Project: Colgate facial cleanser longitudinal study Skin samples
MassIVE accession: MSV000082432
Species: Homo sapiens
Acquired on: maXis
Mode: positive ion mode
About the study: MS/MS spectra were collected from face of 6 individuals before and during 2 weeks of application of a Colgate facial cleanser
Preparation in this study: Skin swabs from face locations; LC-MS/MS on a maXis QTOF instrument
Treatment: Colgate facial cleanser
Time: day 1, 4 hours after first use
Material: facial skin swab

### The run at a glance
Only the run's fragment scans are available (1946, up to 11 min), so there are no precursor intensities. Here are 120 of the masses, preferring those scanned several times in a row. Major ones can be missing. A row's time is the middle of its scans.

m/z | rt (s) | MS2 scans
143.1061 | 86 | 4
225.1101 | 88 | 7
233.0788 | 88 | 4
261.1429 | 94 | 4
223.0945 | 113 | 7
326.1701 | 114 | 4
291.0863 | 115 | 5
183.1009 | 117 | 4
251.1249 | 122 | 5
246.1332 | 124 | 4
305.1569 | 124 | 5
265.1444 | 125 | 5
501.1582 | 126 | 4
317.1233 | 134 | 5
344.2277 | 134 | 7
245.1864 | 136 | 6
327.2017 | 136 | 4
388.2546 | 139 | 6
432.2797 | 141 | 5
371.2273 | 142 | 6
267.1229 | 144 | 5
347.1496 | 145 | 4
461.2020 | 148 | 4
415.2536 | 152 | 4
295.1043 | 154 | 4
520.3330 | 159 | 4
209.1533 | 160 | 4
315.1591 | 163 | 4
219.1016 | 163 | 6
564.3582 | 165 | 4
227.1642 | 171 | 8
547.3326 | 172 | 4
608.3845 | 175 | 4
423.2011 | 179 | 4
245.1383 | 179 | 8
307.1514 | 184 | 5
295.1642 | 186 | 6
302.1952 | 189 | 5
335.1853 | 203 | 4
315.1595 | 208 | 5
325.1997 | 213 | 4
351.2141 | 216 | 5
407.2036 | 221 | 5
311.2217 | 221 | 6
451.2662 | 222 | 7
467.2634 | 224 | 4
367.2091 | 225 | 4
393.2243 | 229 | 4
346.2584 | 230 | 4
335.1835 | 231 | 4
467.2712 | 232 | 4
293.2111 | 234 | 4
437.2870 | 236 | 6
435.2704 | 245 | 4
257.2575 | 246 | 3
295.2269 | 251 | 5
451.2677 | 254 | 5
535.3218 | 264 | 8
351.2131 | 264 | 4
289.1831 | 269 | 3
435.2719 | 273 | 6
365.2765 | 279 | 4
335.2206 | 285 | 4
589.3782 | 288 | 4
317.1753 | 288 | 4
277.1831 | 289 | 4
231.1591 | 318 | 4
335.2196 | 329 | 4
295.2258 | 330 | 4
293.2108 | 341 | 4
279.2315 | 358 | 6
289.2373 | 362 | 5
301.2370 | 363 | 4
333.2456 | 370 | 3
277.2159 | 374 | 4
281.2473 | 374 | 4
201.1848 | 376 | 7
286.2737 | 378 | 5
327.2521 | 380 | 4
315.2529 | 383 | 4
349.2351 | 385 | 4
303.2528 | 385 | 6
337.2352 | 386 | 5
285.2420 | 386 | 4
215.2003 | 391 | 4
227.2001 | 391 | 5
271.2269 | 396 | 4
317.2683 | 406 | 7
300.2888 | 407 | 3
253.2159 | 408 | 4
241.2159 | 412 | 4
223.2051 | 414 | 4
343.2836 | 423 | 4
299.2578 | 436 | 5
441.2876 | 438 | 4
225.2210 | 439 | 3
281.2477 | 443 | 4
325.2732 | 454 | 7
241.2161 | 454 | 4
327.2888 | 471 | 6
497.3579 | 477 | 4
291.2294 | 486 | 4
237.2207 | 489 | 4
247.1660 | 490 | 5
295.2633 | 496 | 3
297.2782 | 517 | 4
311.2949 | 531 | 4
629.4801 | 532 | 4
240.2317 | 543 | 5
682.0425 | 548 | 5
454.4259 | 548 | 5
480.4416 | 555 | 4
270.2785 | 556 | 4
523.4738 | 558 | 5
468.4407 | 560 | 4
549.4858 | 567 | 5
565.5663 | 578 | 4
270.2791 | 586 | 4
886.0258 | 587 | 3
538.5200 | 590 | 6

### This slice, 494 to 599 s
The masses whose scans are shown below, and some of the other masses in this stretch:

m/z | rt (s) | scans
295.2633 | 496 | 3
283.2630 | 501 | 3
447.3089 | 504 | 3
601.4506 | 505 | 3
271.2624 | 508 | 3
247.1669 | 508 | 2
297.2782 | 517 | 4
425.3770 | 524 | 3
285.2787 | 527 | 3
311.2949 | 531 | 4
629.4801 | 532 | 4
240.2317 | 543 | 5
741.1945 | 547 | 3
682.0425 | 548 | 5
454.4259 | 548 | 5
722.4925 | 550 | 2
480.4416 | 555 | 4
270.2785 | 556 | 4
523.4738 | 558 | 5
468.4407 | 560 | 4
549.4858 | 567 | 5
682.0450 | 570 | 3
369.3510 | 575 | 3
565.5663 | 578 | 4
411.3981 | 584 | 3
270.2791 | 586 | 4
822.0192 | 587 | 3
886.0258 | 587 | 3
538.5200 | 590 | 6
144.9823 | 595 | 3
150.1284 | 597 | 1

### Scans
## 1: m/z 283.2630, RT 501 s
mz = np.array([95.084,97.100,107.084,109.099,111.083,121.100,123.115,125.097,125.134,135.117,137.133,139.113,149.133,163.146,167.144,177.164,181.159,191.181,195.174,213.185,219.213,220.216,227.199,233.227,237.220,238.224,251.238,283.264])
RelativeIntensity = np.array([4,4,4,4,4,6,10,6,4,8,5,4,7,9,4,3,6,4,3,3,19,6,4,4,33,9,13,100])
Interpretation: A weak lead: FA 17:1 methyl ester, C18H34O2, [M+H]+. A better scan would help confirm this.
Annotated peaks:
283.264 = precursor
251.238 = C17H31O+
237.220 = C16H29O+
233.227 = C17H29+
227.199 = C14H27O2+
213.185 = C13H25O2+
195.174 = C13H23O+
181.159 = C12H21O+
149.133 = C11H17+
139.113 = C9H15O+
137.133 = C10H17+
135.117 = C10H15+
121.100 = C9H13+
107.084 = C8H11+
97.100 = C7H13+

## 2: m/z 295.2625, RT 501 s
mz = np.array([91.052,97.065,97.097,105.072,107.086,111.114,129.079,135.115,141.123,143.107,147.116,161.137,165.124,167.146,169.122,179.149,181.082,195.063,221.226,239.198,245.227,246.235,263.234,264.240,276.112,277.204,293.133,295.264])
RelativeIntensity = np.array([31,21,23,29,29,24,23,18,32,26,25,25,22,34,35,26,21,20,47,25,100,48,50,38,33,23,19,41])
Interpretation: C19H35O2+; most likely C19H34O2 as [M+H]+. No structure assigned. Some main peaks are unassigned, so the spectrum may be mixed.

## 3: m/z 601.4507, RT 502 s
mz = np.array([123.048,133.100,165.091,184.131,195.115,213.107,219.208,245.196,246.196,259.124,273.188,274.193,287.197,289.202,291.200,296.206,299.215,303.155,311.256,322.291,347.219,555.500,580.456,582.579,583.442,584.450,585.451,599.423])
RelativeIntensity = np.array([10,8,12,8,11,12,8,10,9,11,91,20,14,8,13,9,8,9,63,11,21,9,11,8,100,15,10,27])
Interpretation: Ion formula probably C37H61O6+. A better scan would help confirm this.

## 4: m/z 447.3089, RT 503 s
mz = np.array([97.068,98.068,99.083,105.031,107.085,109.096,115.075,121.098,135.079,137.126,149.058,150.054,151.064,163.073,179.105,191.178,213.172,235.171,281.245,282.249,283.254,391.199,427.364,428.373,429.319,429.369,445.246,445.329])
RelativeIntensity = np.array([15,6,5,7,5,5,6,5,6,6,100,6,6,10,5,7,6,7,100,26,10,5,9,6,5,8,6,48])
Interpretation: Ion formula probably C27H43O5+. Some main peaks are unassigned, so the spectrum may be mixed.

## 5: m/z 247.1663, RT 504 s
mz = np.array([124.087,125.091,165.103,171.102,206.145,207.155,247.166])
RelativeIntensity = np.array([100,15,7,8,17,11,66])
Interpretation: The ion is C12H19N6+. A better scan would help confirm this.
Annotated peaks:
247.166 = precursor
124.087 = C6H10N3+

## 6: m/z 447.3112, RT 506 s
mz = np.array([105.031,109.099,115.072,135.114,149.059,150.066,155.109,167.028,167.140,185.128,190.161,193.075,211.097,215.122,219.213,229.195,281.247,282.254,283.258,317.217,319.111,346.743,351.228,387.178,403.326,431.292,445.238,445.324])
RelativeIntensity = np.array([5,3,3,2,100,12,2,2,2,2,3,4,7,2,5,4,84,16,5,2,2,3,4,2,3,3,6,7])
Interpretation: C27H43O5+; most likely C27H42O5 as [M+H]+. No structure assigned. Class: Benzene and substituted derivatives. A better scan would help confirm this.
Chance of each structure for C27H42O5 [M+H]+:
CCCCCCC=CCCCCCCCC(=O)OCCOCCOC(=O)c1ccccc1 (in silico): 17%
none of these: 83%
Annotated peaks:
281.247 = C18H33O2+
211.097 = C11H15O4+
149.059 = C9H9O2+

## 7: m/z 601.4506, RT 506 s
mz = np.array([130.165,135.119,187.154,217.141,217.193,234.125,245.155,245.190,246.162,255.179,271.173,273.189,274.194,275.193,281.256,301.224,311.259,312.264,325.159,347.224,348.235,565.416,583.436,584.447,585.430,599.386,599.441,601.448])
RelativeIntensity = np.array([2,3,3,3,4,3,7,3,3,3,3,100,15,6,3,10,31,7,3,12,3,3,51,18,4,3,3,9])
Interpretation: Ion formula probably C34H65O6S+.
Annotated peaks:
583.436 = C34H63O5S+
347.224 = C18H35O4S+
311.259 = C19H35O3+
273.189 = C15H29O2S+

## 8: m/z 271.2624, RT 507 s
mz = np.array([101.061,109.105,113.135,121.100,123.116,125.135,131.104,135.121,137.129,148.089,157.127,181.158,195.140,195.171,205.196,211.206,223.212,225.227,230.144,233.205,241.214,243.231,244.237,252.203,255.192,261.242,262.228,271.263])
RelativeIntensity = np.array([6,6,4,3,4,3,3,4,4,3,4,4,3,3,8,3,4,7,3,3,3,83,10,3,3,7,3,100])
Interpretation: [M+H]+ of C17H34O2; a weak lead is Ethyl pentadecanoate, CCCCCCCCCCCCCCC(=O)OCC or something close to it. Class: Fatty Acyls.
Annotated peaks:
271.263 = precursor
243.231 = C15H31O2+
241.214 = C15H29O2+
205.196 = C15H25+
123.116 = C9H15+

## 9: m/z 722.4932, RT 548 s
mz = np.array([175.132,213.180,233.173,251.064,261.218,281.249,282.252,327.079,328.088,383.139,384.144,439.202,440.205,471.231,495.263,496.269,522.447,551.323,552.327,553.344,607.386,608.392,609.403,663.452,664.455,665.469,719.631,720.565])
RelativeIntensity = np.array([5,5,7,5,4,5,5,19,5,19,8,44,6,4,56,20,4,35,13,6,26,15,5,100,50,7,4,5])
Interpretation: Ion formula probably C44H69NO5P+.
Annotated peaks:
665.469 = C42H66O4P+
663.452 = C42H64O4P+
609.403 = C38H58O4P+
607.386 = C38H56O4P+
553.344 = C34H50O4P+
551.323 = C34H48O4P+
495.263 = C30H40O4P+
439.202 = C26H32O4P+
383.139 = C22H24O4P+
281.249 = C18H33O2+

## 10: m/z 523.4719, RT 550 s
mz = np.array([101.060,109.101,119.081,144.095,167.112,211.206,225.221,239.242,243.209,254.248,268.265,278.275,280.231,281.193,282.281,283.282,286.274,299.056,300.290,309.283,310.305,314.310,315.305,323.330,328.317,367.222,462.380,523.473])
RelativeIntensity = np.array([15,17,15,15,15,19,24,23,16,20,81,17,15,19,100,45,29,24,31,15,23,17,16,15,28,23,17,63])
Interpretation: By mass alone: 109.101 C8H13+.

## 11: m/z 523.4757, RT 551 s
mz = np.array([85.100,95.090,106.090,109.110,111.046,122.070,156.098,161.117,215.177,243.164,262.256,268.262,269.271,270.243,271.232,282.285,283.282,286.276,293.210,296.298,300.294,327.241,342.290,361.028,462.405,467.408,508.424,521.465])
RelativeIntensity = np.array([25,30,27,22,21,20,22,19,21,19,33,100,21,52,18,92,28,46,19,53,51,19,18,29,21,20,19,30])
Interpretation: By mass alone: 85.100 C6H13+.

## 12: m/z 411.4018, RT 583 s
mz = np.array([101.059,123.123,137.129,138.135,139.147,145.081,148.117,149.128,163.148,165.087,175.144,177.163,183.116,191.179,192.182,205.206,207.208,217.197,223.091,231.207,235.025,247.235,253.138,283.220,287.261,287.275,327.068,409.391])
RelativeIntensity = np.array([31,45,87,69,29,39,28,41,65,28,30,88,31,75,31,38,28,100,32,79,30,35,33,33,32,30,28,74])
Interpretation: By mass alone: 163.148 C12H19+, 139.147 C10H19+.

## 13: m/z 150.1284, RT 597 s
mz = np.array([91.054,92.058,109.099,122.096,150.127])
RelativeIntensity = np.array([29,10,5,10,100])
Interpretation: Ion formula probably C10H16N+.
Annotated peaks:
150.127 = precursor
122.096 = C8H12N+
91.054 = C7H7+

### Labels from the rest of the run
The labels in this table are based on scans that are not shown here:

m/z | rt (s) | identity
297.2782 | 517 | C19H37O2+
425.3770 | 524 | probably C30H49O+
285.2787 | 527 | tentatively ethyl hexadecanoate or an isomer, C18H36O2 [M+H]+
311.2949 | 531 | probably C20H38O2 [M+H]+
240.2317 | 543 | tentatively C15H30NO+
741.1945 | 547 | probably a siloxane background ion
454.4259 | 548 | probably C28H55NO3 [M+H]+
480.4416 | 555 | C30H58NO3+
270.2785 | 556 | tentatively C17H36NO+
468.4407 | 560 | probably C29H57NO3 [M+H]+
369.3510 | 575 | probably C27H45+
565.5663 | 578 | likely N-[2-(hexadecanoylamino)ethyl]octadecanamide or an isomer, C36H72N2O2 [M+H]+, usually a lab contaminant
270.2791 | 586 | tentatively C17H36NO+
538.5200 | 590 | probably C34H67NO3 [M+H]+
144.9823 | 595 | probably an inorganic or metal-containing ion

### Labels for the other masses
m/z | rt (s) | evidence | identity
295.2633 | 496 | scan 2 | probably C19H34O2 [M+H]+ (the spectrum may be mixed)
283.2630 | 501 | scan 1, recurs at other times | tentatively FA 17:1 methyl ester, C18H34O2 [M+H]+ (perhaps background, or a peak's tail)
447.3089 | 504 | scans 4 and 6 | probably C27H42O5 [M+H]+
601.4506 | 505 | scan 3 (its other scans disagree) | tentatively C37H61O6+
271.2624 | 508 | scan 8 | tentatively Ethyl pentadecanoate or an isomer, C17H34O2 [M+H]+
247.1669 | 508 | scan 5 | probably C12H19N6+
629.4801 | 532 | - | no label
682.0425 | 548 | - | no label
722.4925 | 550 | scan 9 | tentatively C44H69NO5P+
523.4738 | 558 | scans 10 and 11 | no label
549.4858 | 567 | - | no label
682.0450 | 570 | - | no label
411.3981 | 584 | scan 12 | no label
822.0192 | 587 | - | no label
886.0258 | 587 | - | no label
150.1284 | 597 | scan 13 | tentatively C10H16N+